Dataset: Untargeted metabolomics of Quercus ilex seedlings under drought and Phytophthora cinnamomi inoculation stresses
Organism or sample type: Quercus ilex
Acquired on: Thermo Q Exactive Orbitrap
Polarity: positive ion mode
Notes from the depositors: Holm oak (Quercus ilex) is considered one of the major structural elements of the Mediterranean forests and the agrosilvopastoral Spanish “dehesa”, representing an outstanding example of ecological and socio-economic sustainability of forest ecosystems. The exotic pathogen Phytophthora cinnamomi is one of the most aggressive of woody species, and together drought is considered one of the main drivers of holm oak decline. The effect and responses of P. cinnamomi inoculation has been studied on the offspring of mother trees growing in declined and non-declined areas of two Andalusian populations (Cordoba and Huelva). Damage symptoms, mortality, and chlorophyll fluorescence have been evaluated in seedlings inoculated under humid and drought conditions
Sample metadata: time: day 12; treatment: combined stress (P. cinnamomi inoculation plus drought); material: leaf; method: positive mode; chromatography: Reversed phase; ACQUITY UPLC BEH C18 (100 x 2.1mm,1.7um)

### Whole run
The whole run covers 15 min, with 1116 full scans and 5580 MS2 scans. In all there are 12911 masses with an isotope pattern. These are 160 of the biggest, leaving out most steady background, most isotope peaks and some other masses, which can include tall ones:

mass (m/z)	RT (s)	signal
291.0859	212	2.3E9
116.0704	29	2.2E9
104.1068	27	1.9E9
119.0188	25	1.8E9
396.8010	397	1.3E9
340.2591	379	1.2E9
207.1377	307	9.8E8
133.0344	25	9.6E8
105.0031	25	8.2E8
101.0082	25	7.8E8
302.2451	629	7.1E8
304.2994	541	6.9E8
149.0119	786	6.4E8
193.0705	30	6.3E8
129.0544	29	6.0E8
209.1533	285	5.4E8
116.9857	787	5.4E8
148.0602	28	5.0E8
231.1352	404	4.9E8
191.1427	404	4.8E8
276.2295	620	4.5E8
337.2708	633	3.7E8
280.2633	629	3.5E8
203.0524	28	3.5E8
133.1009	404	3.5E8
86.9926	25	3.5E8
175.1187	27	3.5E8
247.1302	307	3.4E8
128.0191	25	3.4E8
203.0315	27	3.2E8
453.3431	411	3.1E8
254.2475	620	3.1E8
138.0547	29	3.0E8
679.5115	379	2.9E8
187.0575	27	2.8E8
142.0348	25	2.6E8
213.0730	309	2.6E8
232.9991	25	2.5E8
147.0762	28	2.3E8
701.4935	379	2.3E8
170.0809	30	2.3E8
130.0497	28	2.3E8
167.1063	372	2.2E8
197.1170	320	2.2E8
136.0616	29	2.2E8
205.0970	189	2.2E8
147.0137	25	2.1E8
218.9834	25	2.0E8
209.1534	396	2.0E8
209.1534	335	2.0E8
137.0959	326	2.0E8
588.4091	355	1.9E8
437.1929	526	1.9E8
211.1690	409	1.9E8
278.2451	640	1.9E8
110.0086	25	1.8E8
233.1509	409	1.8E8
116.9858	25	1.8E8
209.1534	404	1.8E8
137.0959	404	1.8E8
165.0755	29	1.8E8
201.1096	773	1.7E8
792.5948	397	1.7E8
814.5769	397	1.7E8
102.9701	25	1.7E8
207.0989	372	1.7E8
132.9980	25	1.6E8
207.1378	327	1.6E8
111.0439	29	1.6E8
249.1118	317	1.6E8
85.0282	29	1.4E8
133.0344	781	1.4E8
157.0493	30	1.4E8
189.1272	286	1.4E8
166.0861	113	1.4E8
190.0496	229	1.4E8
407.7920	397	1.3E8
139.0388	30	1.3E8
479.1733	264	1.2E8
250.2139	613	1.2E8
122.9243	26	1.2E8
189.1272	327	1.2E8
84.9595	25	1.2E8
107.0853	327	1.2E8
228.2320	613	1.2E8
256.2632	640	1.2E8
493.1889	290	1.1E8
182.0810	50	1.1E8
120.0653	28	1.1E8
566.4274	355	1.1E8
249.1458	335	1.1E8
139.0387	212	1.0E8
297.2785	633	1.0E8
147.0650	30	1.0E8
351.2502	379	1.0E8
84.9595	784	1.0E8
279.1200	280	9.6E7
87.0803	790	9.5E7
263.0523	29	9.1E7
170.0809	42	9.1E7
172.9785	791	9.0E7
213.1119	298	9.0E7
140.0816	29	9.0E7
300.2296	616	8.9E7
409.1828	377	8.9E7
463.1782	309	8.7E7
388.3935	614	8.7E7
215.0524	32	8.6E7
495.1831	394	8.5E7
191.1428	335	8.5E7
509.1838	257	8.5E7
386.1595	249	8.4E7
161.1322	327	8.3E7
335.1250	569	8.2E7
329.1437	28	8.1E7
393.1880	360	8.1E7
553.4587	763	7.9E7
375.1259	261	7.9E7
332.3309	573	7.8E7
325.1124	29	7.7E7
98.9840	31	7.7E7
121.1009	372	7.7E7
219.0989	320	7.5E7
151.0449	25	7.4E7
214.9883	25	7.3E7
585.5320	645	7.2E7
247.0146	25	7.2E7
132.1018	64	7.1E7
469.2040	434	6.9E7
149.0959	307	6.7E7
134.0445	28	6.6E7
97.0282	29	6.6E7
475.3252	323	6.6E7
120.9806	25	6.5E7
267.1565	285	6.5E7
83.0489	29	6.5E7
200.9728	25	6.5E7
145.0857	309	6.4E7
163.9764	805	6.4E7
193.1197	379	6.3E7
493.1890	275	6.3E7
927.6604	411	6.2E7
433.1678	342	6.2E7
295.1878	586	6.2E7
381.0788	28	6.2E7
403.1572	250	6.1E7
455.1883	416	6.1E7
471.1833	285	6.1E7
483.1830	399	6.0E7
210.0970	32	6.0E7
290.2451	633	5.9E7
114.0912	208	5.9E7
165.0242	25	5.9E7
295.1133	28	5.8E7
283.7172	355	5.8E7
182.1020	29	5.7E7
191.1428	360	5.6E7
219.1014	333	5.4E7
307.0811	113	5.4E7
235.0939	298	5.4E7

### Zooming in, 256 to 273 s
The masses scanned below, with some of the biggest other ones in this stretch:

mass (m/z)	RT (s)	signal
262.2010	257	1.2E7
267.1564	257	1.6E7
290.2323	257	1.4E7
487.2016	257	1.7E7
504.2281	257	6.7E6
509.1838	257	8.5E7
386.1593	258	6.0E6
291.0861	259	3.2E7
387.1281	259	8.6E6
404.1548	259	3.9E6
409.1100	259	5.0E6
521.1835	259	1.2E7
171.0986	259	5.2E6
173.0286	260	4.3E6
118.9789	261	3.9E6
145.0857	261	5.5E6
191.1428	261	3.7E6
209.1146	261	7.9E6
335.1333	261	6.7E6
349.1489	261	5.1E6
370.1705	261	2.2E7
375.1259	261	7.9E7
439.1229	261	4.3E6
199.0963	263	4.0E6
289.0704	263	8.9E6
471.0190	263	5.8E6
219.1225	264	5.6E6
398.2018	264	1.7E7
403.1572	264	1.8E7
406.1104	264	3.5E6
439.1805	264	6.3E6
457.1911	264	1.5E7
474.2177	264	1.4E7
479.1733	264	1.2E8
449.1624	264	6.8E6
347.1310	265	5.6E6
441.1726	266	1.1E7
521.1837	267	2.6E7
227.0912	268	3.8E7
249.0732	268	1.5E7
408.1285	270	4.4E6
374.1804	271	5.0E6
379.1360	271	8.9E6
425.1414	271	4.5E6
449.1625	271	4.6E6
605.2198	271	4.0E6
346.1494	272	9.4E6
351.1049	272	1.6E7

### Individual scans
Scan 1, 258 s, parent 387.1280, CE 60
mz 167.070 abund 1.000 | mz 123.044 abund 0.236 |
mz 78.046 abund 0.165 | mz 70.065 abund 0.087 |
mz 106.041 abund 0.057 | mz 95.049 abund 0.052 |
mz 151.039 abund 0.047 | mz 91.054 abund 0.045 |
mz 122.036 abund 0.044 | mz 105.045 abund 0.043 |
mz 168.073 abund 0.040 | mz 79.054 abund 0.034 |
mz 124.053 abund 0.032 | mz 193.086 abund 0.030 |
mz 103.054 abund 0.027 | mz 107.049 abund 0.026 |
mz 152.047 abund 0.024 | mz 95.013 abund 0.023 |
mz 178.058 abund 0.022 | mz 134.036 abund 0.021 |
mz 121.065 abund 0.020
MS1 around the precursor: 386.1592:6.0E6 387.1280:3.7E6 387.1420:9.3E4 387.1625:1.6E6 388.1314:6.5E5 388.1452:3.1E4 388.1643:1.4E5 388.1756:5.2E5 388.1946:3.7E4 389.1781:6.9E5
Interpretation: Ion formula C17H23O10+; adduct and structure open. Estimated probability 0.98.
Assigned peaks:
m/z 78.046 C6H6+•
m/z 91.054 C7H7+
m/z 95.049 C6H7O+
m/z 123.044 C7H7O2+
m/z 151.039 C8H7O3+
m/z 167.070 C9H11O3+

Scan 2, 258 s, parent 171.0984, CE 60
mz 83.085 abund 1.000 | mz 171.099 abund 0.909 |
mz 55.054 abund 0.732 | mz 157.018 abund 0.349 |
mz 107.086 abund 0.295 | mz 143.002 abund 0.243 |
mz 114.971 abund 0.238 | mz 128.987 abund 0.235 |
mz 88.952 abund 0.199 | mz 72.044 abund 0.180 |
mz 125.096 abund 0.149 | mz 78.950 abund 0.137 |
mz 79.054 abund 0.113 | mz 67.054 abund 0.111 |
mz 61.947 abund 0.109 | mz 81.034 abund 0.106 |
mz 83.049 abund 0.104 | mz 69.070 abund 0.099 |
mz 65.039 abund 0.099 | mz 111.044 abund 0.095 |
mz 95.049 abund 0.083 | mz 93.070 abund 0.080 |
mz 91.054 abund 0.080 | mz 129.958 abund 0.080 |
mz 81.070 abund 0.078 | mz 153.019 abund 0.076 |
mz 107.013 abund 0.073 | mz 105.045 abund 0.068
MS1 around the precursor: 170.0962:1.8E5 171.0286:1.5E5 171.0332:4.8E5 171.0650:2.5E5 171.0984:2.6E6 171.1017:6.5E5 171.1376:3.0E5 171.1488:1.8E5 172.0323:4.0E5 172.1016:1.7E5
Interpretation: Small ions: 95.049 C6H7O+.

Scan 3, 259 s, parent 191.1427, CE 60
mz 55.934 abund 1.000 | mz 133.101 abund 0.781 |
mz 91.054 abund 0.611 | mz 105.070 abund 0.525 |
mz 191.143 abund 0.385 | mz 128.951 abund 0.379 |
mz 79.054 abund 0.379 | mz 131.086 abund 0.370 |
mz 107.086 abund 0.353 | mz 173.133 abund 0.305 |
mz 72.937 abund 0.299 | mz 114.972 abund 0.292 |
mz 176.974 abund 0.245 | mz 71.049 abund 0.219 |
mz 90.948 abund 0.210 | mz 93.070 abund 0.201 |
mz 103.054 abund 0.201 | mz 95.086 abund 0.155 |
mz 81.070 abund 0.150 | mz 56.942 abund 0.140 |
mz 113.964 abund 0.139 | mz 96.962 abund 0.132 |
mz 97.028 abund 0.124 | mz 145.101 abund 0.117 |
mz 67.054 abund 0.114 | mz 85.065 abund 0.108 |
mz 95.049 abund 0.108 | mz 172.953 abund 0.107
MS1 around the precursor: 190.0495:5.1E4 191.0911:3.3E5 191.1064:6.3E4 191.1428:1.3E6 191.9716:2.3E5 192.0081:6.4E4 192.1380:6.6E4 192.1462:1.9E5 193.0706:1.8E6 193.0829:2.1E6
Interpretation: Ion formula C13H19O+; adduct and structure open. Estimated probability 1.00.
Assigned peaks:
m/z 67.054 C5H7+
m/z 71.049 C4H7O+
m/z 79.054 C6H7+
m/z 81.070 C6H9+
m/z 85.065 C5H9O+
m/z 91.054 C7H7+
m/z 93.070 C7H9+ loss of C6H10O
m/z 95.049 C6H7O+ loss of C7H12
m/z 95.086 C7H11+ loss of C6H8O
m/z 103.054 C8H7+ loss of C5H12O
m/z 105.070 C8H9+ loss of C5H10O
m/z 107.086 C8H11+ loss of C5H8O
m/z 131.086 C10H11+ loss of C3H8O
m/z 133.101 C10H13+ loss of C3H6O
m/z 145.101 C11H13+ loss of C2H6O
m/z 173.133 C13H17+ loss of H2O
m/z 191.143 precursor

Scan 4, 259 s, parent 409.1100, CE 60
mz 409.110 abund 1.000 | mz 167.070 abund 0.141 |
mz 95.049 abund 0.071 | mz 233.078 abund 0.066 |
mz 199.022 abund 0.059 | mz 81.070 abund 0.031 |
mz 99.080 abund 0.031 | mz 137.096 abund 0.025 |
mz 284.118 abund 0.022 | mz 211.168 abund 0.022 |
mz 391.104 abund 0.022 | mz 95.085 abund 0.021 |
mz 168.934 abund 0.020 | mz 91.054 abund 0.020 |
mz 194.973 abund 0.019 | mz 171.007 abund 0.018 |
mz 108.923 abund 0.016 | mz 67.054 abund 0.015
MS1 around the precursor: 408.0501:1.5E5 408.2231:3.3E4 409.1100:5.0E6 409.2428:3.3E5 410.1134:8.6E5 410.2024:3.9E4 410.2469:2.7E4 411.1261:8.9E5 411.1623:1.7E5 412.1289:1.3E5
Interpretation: Comes out with scan 1, and together they fit one molecule, C17H22O10, as [M+H]+ there and [M+Na]+ here. So this ion is probably C17H22NaO10+.
Assigned peaks:
m/z 67.054 C5H7+
m/z 81.070 C6H9+
m/z 91.054 C7H7+
m/z 95.049 C6H7O+
m/z 95.085 C7H11+
m/z 99.080 C6H11O+
m/z 137.096 C9H13O+
m/z 167.070 C9H11O3+
m/z 199.022 C6H8NaO6+
m/z 233.078 C11H14NaO4+
m/z 409.110 precursor

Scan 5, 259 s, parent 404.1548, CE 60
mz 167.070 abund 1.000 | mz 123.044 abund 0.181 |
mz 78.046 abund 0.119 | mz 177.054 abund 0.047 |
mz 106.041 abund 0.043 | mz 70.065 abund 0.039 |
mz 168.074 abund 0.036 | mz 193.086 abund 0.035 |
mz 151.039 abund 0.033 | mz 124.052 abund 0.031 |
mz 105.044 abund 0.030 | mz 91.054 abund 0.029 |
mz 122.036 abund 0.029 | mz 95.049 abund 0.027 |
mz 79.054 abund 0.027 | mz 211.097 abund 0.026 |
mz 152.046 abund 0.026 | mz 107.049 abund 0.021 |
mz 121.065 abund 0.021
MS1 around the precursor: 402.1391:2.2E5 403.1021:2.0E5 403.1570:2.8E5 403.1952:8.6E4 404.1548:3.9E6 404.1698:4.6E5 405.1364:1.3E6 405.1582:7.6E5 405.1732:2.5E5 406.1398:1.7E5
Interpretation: Comes out with scan 1, and together they fit one molecule, C17H22O10, as [M+H]+ there and [M+NH4]+ here. The ion is then C17H26NO10+.
Assigned peaks:
m/z 78.046 C6H6+•
m/z 123.044 C7H7O2+
m/z 167.070 C9H11O3+
m/z 177.054 C10H9O3+

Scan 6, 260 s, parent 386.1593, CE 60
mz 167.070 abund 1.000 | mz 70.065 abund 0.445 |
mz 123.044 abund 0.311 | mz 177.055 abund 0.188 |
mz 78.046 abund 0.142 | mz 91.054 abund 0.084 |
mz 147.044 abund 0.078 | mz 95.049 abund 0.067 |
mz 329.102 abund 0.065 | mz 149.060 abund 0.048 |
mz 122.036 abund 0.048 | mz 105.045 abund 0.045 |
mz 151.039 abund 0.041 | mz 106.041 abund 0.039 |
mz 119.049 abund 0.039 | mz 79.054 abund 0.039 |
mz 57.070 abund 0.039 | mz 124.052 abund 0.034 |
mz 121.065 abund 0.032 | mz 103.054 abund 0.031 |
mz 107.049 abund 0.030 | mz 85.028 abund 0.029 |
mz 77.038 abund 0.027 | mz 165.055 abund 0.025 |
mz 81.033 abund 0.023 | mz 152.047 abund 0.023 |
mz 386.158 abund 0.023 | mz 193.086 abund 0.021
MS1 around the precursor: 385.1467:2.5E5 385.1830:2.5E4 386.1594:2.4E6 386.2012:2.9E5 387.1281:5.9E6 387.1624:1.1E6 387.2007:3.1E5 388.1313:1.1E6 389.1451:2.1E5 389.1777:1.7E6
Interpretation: Ion formula C21H24NO6+; adduct and structure open. This ion alone may not settle the call. Estimated probability 0.91.
Assigned peaks:
m/z 70.065 C4H8N+
m/z 78.046 C6H6+•
m/z 91.054 C7H7+
m/z 95.049 C6H7O+
m/z 123.044 C7H7O2+
m/z 147.044 C9H7O2+
m/z 149.060 C9H9O2+
m/z 151.039 C8H7O3+
m/z 167.070 C9H11O3+
m/z 177.055 C10H9O3+
m/z 329.102 C18H17O6+ loss of C3H7N
m/z 386.158 precursor

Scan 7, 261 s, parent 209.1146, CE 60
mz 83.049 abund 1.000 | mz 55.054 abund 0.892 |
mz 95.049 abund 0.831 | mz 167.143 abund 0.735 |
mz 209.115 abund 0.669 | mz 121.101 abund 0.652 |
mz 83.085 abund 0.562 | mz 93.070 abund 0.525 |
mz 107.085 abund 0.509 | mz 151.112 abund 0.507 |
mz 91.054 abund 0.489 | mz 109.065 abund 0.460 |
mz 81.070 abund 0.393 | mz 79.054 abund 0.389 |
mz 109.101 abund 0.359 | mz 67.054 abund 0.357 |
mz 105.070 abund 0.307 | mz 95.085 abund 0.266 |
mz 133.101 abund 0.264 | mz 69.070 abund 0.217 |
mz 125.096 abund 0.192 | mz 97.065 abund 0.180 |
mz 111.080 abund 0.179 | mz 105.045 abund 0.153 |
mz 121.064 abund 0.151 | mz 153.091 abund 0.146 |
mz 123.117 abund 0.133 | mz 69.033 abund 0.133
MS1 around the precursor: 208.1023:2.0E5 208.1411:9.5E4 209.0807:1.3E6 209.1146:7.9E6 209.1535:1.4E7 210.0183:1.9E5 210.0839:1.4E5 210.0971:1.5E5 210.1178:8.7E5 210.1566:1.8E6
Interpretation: Ion C10H18NaO3+, likely [M+Na]+ of C10H18O3; structure open. Estimated probability 0.72. The spectrum may be mixed.
Assigned peaks:
m/z 55.054 C4H7+
m/z 67.054 C5H7+
m/z 69.033 C4H5O+
m/z 69.070 C5H9+
m/z 79.054 C6H7+
m/z 81.070 C6H9+
m/z 83.049 C5H7O+
m/z 83.085 C6H11+
m/z 91.054 C7H7+
m/z 93.070 C7H9+
m/z 95.049 C6H7O+
m/z 95.085 C7H11+
m/z 97.065 C6H9O+
m/z 105.070 C8H9+
m/z 107.085 C8H11+
m/z 109.065 C7H9O+
m/z 109.101 C8H13+
m/z 111.080 C7H11O+ loss of C3H7NaO2
m/z 121.064 C8H9O+
m/z 121.101 C9H13+
m/z 123.117 C9H15+ loss of CH3NaO3
m/z 125.096 C8H13O+ loss of C2H5NaO2
m/z 133.101 C10H13+
m/z 151.112 C10H15O+
m/z 153.091 C9H13O2+
m/z 209.115 precursor

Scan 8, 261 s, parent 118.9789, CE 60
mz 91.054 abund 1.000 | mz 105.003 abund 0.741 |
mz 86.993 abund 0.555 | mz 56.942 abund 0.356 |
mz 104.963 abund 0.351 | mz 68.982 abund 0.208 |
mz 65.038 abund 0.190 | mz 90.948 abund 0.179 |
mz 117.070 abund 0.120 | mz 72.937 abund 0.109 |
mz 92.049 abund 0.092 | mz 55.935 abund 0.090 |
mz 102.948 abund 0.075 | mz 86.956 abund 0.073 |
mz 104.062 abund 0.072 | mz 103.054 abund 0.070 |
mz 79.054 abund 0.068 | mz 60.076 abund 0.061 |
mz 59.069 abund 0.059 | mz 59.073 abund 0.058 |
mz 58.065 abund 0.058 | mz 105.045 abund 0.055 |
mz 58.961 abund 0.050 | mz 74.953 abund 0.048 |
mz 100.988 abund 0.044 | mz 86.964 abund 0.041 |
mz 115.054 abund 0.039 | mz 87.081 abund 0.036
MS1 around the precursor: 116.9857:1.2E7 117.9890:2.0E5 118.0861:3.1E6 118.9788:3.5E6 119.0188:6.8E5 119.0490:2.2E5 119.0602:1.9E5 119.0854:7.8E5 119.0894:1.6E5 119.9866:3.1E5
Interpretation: Precursor loses C2H4 to 90.948, C2H6O to 72.937.

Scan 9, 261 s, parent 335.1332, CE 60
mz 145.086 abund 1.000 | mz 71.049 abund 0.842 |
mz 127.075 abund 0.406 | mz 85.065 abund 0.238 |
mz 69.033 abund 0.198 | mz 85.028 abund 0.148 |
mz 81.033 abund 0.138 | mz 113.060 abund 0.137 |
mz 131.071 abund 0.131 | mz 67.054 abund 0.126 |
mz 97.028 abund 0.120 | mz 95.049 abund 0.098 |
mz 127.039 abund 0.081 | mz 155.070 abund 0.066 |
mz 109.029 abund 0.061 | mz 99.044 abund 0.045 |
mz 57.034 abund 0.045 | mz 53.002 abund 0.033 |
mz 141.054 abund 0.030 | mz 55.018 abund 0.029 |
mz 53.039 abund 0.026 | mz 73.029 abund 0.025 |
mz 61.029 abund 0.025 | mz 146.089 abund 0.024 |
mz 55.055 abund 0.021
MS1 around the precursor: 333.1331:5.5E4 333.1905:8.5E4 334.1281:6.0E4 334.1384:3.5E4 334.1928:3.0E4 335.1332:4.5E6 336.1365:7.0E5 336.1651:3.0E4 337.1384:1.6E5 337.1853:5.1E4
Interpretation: Ion formula C14H23O9+; adduct and structure open. Estimated probability 0.94.
Assigned peaks:
m/z 57.034 C3H5O+
m/z 67.054 C5H7+
m/z 69.033 C4H5O+
m/z 71.049 C4H7O+
m/z 81.033 C5H5O+
m/z 85.028 C4H5O2+
m/z 85.065 C5H9O+
m/z 95.049 C6H7O+
m/z 97.028 C5H5O2+
m/z 99.044 C5H7O2+
m/z 109.029 C6H5O2+
m/z 113.060 C6H9O2+
m/z 127.039 C6H7O3+
m/z 127.075 C7H11O2+
m/z 131.071 C6H11O3+
m/z 145.086 C7H13O3+
m/z 155.070 C8H11O3+

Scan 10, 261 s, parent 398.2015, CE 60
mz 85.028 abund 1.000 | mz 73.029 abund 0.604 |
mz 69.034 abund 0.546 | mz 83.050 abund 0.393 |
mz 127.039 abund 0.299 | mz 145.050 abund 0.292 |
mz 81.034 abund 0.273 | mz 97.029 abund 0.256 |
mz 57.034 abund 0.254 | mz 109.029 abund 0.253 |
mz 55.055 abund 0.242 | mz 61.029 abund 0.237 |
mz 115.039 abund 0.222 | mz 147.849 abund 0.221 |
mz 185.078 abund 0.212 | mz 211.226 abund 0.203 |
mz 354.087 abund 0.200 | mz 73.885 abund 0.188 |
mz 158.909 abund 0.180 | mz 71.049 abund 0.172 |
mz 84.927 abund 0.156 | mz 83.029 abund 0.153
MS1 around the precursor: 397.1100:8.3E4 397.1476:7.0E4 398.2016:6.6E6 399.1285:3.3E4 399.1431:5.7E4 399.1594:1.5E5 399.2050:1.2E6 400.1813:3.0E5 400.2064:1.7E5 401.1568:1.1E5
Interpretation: Ion C16H32NO10+, likely [M+NH4]+ of C16H28O10; structure open. Estimated probability 0.95.
Assigned peaks:
m/z 55.055 C4H7+
m/z 57.034 C3H5O+
m/z 61.029 C2H5O2+
m/z 69.034 C4H5O+
m/z 71.049 C4H7O+
m/z 73.029 C3H5O2+
m/z 81.034 C5H5O+
m/z 83.050 C5H7O+
m/z 85.028 C4H5O2+
m/z 97.029 C5H5O2+
m/z 109.029 C6H5O2+
m/z 115.039 C5H7O3+
m/z 127.039 C6H7O3+
m/z 145.050 C6H9O4+

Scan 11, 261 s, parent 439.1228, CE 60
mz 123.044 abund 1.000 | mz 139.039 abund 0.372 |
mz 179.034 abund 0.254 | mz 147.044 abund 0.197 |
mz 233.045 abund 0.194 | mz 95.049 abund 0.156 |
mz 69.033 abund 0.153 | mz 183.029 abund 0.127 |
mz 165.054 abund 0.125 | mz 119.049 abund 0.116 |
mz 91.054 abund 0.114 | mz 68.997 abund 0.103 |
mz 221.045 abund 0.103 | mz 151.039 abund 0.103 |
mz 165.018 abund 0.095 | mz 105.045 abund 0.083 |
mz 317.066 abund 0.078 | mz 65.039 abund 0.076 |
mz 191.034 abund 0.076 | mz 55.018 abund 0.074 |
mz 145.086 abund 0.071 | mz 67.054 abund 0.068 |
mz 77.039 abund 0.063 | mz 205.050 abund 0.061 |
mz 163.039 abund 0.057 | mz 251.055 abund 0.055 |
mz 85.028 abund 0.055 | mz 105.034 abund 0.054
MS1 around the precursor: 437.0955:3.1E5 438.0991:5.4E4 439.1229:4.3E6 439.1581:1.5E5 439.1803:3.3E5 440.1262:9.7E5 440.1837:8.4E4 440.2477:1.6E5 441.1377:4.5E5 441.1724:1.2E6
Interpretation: Ion C20H23O11+, likely [M+H]+ of C20H22O11; structure open. Estimated probability 0.99.
Assigned peaks:
m/z 55.018 C3H3O+
m/z 65.039 C5H5+
m/z 67.054 C5H7+
m/z 68.997 C3HO2+
m/z 69.033 C4H5O+
m/z 77.039 C6H5+
m/z 85.028 C4H5O2+
m/z 91.054 C7H7+
m/z 95.049 C6H7O+
m/z 105.034 C7H5O+
m/z 119.049 C8H7O+
m/z 123.044 C7H7O2+
m/z 139.039 C7H7O3+
m/z 145.086 C7H13O3+
m/z 147.044 C9H7O2+
m/z 151.039 C8H7O3+
m/z 163.039 C9H7O3+
m/z 165.018 C8H5O4+
m/z 165.054 C9H9O3+
m/z 179.034 C9H7O4+
m/z 183.029 C8H7O5+
m/z 191.034 C10H7O4+
m/z 205.050 C11H9O4+
m/z 221.045 C11H9O5+
m/z 233.045 C12H9O5+
m/z 251.055 C12H11O6+

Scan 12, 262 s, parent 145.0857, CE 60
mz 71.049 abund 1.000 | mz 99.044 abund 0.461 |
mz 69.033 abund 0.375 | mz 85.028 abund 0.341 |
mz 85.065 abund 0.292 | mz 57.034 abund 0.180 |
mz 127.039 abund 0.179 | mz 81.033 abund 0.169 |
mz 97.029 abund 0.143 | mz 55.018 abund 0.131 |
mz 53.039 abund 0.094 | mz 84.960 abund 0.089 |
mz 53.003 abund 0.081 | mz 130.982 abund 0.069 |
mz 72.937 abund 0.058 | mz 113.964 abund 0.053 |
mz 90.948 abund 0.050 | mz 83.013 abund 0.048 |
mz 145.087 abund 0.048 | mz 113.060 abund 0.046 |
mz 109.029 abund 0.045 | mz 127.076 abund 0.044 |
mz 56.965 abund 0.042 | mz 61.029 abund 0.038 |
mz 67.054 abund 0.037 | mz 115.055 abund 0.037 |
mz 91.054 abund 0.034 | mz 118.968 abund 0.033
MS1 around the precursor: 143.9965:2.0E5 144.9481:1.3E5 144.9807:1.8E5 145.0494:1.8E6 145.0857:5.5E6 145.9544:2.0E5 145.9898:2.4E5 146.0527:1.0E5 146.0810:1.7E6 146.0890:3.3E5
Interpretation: Ion formula C7H13O3+; adduct and structure open. Estimated probability 1.00.
Assigned peaks:
m/z 53.003 C3HO+
m/z 53.039 C4H5+ loss of C3H8O3
m/z 55.018 C3H3O+ loss of C4H10O2
m/z 57.034 C3H5O+ loss of C4H8O2
m/z 69.033 C4H5O+ loss of C3H8O2
m/z 71.049 C4H7O+ loss of C3H6O2
m/z 81.033 C5H5O+
m/z 83.013 C4H3O2+
m/z 85.028 C4H5O2+ loss of C3H8O
m/z 85.065 C5H9O+ loss of C2H4O2
m/z 97.029 C5H5O2+
m/z 99.044 C5H7O2+ loss of C2H6O
m/z 113.060 C6H9O2+ loss of CH4O
m/z 127.076 C7H11O2+ loss of H2O
m/z 145.087 precursor

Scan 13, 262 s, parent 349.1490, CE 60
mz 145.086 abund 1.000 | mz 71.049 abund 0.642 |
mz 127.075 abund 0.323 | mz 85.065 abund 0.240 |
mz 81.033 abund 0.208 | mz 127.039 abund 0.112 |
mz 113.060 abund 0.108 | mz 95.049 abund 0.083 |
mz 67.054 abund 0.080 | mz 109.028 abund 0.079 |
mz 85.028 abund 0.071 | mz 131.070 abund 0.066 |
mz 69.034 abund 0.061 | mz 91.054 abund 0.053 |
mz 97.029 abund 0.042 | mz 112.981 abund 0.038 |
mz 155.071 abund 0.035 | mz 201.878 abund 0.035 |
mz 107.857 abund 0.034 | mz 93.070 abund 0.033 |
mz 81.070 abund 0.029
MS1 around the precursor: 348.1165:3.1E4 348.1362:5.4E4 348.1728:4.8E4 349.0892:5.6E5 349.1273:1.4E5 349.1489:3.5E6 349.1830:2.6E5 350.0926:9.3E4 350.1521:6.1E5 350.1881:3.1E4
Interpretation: Ion formula C15H25O9+; adduct and structure open. Estimated probability 0.93.
Assigned peaks:
m/z 67.054 C5H7+
m/z 69.034 C4H5O+
m/z 71.049 C4H7O+
m/z 81.033 C5H5O+
m/z 85.028 C4H5O2+
m/z 85.065 C5H9O+
m/z 91.054 C7H7+
m/z 95.049 C6H7O+
m/z 97.029 C5H5O2+
m/z 109.028 C6H5O2+
m/z 113.060 C6H9O2+
m/z 127.039 C6H7O3+
m/z 127.075 C7H11O2+
m/z 131.070 C6H11O3+
m/z 145.086 C7H13O3+

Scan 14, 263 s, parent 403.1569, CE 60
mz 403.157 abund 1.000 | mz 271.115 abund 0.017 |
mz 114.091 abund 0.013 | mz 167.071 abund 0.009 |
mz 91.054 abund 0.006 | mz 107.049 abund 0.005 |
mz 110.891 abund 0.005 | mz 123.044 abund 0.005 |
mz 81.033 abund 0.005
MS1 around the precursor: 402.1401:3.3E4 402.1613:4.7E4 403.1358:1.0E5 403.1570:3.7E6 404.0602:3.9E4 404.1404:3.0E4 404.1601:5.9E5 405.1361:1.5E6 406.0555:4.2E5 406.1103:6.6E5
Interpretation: Comes out with scan 10, and the two masses fit one molecule, C16H28O10, as [M+NH4]+ there and [M+Na]+ here. That would make the ion C16H28NaO10+.
Assigned peaks:
m/z 81.033 C5H5O+
m/z 91.054 C7H7+
m/z 107.049 C7H7O+
m/z 123.044 C7H7O2+
m/z 167.071 C9H11O3+
m/z 271.115 C11H20NaO6+
m/z 403.157 precursor

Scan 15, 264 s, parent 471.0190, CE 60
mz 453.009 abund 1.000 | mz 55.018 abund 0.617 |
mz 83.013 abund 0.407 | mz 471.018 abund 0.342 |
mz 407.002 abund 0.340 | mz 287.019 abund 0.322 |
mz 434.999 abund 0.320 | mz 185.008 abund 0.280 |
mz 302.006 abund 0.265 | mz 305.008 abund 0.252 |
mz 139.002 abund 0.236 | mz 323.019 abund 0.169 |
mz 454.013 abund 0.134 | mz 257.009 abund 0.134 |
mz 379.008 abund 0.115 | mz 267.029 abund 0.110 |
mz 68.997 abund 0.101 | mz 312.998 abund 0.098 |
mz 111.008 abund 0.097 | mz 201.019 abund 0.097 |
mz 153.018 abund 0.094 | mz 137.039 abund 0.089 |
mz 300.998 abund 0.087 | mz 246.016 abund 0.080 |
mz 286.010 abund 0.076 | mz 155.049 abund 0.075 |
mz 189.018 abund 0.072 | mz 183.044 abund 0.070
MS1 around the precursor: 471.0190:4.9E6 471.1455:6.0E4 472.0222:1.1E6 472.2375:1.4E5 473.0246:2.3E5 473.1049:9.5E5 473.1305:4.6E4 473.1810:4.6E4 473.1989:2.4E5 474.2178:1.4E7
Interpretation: Ion C21H11O13+, likely [M+H]+ of C21H10O13; structure open. Estimated probability 0.99.
Assigned peaks:
m/z 68.997 C3HO2+
m/z 111.008 C5H3O3+
m/z 471.018 precursor
Possible structures for C21H10O13 [M+H]+ (probability):
Valoneic acid dilactone, O=C(O)c1cc(O)c(O)c(O)c1Oc1cc2c(=O)oc3c(O)c(O)cc4c(=O)oc(c1O)c2c34 10%
not listed 90%

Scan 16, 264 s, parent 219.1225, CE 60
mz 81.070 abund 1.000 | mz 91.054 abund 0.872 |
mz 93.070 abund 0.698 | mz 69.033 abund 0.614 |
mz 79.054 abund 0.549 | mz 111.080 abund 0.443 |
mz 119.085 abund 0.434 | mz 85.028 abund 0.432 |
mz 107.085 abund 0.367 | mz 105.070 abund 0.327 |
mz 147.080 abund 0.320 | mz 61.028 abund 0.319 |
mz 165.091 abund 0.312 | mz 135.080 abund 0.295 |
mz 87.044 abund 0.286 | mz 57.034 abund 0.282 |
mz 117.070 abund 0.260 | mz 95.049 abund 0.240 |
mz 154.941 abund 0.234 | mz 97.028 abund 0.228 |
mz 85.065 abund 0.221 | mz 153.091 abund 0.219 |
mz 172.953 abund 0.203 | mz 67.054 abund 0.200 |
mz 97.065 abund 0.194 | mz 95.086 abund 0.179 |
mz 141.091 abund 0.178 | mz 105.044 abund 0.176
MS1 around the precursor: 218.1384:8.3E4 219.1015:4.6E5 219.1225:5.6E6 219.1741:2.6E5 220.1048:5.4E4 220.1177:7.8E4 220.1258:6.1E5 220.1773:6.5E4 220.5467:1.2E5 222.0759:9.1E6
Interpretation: Ion C10H19O5+, likely [M+H]+ of C10H18O5; structure open. Estimated probability 0.78.
Assigned peaks:
m/z 57.034 C3H5O+
m/z 61.028 C2H5O2+
m/z 67.054 C5H7+
m/z 69.033 C4H5O+
m/z 79.054 C6H7+
m/z 81.070 C6H9+
m/z 85.028 C4H5O2+
m/z 85.065 C5H9O+
m/z 87.044 C4H7O2+
m/z 91.054 C7H7+
m/z 93.070 C7H9+
m/z 95.049 C6H7O+
m/z 95.086 C7H11+
m/z 97.028 C5H5O2+
m/z 97.065 C6H9O+
m/z 105.070 C8H9+
m/z 107.085 C8H11+
m/z 111.080 C7H11O+
m/z 117.070 C9H9+
m/z 119.085 C9H11+
m/z 135.080 C9H11O+
m/z 141.091 C8H13O2+ loss of C2H6O3
m/z 147.080 C10H11O+
m/z 153.091 C9H13O2+
m/z 165.091 C10H13O2+ loss of 3 H2O

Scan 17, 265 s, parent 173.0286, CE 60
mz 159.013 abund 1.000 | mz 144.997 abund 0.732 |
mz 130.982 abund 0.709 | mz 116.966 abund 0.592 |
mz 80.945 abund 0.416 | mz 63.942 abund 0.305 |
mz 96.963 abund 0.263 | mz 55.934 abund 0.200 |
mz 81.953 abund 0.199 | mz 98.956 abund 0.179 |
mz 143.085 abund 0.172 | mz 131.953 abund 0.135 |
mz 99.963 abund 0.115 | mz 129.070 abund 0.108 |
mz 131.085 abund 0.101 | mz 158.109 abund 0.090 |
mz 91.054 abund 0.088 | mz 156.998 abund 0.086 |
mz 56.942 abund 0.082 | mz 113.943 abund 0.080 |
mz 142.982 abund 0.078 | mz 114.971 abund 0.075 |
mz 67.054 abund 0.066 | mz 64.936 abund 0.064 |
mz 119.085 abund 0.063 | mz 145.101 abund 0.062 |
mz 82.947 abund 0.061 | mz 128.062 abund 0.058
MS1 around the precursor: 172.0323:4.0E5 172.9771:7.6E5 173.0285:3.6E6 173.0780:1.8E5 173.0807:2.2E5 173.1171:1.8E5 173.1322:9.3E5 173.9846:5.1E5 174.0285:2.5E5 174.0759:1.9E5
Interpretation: Likely inorganic or metal-containing ion. Estimated probability 0.80.

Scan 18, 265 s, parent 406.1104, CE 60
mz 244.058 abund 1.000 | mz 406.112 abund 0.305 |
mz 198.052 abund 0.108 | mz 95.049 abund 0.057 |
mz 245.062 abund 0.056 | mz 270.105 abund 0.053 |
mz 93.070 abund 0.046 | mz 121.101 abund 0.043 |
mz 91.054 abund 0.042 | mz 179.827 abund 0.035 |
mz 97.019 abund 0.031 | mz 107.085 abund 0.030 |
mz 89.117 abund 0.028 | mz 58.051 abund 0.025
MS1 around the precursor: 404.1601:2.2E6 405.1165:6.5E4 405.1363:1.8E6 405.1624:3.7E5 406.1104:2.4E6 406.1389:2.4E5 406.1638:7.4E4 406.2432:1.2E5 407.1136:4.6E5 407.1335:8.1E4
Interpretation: Ion C17H21NNaO9+, likely [M+Na]+ of C17H21NO9; structure open. Estimated probability 0.84.
Assigned peaks:
m/z 91.054 C7H7+
m/z 93.070 C7H9+
m/z 95.049 C6H7O+
m/z 121.101 C9H13+
m/z 198.052 C10H9NNaO2+
m/z 244.058 C11H11NNaO4+
m/z 406.112 precursor

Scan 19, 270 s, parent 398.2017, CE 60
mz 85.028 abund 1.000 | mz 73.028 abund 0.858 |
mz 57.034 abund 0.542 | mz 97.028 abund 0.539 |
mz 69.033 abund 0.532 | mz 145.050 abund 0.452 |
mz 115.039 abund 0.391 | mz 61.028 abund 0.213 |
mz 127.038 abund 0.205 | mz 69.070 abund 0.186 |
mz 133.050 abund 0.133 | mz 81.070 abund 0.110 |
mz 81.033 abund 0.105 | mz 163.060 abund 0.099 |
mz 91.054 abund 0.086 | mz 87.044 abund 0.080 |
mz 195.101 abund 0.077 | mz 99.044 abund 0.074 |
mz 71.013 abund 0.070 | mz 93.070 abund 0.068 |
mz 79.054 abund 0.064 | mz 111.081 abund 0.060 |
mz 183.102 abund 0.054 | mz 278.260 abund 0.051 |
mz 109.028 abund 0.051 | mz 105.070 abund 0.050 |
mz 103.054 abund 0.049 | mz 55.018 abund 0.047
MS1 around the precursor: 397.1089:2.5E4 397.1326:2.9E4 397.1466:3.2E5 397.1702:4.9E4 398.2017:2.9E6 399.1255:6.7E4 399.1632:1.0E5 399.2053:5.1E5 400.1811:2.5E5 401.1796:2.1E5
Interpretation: [M+NH4]+ of C16H28O10; a weak lead is C=C(C)CCOC1OC(COC2OCC(O)C(O)C2O)C(O)C(O)C1O or something close to it. Estimated probability 0.52.
Assigned peaks:
m/z 55.018 C3H3O+
m/z 57.034 C3H5O+
m/z 61.028 C2H5O2+
m/z 69.033 C4H5O+
m/z 69.070 C5H9+
m/z 71.013 C3H3O2+
m/z 73.028 C3H5O2+
m/z 79.054 C6H7+
m/z 81.033 C5H5O+
m/z 81.070 C6H9+
m/z 85.028 C4H5O2+
m/z 87.044 C4H7O2+
m/z 91.054 C7H7+
m/z 93.070 C7H9+
m/z 97.028 C5H5O2+
m/z 99.044 C5H7O2+
m/z 103.054 C8H7+
m/z 105.070 C8H9+
m/z 109.028 C6H5O2+
m/z 111.081 C7H11O+
m/z 115.039 C5H7O3+
m/z 127.038 C6H7O3+
m/z 133.050 C5H9O4+
m/z 145.050 C6H9O4+
m/z 163.060 C6H11O5+
m/z 183.102 C10H15O3+
m/z 195.101 C11H15O3+

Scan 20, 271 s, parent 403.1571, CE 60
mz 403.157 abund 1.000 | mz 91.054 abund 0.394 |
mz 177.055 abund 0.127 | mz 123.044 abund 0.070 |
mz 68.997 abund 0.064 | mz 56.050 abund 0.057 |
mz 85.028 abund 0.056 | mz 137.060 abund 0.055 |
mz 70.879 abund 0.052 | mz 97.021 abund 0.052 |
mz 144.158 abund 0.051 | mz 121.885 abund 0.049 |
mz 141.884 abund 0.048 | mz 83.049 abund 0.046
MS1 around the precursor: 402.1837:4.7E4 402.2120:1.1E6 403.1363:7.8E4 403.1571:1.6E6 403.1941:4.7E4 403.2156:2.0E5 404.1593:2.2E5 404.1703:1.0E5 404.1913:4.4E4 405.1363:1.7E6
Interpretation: Elutes with scan 19, and the two masses fit one molecule, C16H28O10, as [M+NH4]+ there and [M+Na]+ here. The ion is then C16H28NaO10+.
Assigned peaks:
m/z 68.997 C3HO2+
m/z 83.049 C5H7O+
m/z 85.028 C4H5O2+
m/z 91.054 C7H7+
m/z 123.044 C7H7O2+
m/z 137.060 C8H9O2+
m/z 177.055 C10H9O3+
m/z 403.157 precursor

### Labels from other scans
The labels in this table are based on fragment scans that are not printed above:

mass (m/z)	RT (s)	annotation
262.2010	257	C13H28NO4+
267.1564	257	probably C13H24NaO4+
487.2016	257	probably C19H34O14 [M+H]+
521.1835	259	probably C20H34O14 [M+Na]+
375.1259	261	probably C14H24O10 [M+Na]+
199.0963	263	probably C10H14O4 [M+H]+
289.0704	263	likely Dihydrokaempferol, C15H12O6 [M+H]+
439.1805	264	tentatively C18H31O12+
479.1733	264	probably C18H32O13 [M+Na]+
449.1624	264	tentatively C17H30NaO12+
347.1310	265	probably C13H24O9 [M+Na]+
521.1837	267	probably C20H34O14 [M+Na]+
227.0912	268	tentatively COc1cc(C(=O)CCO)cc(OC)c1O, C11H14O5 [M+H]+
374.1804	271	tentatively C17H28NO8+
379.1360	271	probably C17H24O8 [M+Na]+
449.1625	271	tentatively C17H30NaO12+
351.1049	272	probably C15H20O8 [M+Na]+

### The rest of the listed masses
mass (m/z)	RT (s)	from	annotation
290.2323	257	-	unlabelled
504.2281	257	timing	probably [M+NH4]+ of the molecule that gives 487.2016 (C19H34O14)
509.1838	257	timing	probably [M+Na]+ of the molecule that gives 487.2016 (C19H34O14)
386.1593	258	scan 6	probably C21H24NO6+
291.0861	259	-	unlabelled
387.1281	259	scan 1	C17H23O10+, which with 409.1100 and 404.1548 fits [M+H]+ of C17H22O10
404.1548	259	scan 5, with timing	probably [M+NH4]+ of the molecule that gives 387.1281 (C17H22O10)
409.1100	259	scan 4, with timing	probably [M+Na]+ of the molecule that gives 387.1281 (C17H22O10)
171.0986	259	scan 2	unlabelled
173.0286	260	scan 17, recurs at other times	probably an inorganic or metal-containing ion (perhaps background, or a peak's tail)
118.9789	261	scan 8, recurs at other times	unlabelled (perhaps background, or a peak's tail)
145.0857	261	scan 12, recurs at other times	C7H13O3+ (perhaps background, or a peak's tail)
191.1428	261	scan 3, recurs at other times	C13H19O+ (perhaps background, or a peak's tail)
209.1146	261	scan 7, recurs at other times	probably C10H18O3 [M+Na]+ (the spectrum may be mixed) (perhaps background, or a peak's tail)
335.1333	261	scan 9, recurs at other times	C14H23O9+ (perhaps background, or a peak's tail)
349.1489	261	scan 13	C15H25O9+
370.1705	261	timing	probably [M+NH4]+ of the molecule that gives 375.1259 (C14H24O10)
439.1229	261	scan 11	probably C20H22O11 [M+H]+
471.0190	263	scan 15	probably C21H10O13 [M+H]+
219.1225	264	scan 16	probably C10H18O5 [M+H]+
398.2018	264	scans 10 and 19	tentatively C=C(C)CCOC1OC(COC2OCC(O)C(O)C2O)C(O)C(O)C1O or an isomer, C16H28O10 [M+NH4]+
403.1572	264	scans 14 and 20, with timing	probably [M+Na]+ of the molecule that gives 398.2018 (tentatively C=C(C)CCOC1OC(COC2OCC(O)C(O)C2O)C(O)C(O)C1O or an isomer)
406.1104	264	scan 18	probably C17H21NO9 [M+Na]+
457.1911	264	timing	probably [M+H]+ of the molecule that gives 479.1733 (C18H32O13)
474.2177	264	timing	probably [M+NH4]+ of the molecule that gives 479.1733 (C18H32O13)
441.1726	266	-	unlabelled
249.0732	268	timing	probably [M+Na]+ of the molecule that gives 227.0912 (tentatively COc1cc(C(=O)CCO)cc(OC)c1O)
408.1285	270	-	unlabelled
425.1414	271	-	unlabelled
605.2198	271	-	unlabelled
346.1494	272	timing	probably [M+NH4]+ of the molecule that gives 351.1049 (C15H20O8)

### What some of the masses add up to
- At 257 s, 3 masses probably come from one molecule, C19H34O14: 487.2016 [M+H]+, 509.1838 [M+Na]+ and 504.2281 [M+NH4]+.
- At 259 s, 3 masses probably come from one molecule, C17H22O10: 387.1281 [M+H]+, 409.1100 [M+Na]+ and 404.1548 [M+NH4]+.
- At 261 s, 2 masses probably come from one molecule, C14H24O10: 375.1259 [M+Na]+ and 370.1705 [M+NH4]+.
- At 264 s, 2 masses probably come from one molecule, tentatively C=C(C)CCOC1OC(COC2OCC(O)C(O)C2O)C(O)C(O)C1O or an isomer (C16H28O10): 398.2018 [M+NH4]+ and 403.1572 [M+Na]+.
- At 264 s, 3 masses probably come from one molecule, C18H32O13: 479.1733 [M+Na]+, 457.1911 [M+H]+ and 474.2177 [M+NH4]+.
- At 268 s, 2 masses probably come from one molecule, tentatively COc1cc(C(=O)CCO)cc(OC)c1O (C11H14O5): 227.0912 [M+H]+ and 249.0732 [M+Na]+.
- At 272 s, 2 masses probably come from one molecule, C15H20O8: 351.1049 [M+Na]+ and 346.1494 [M+NH4]+.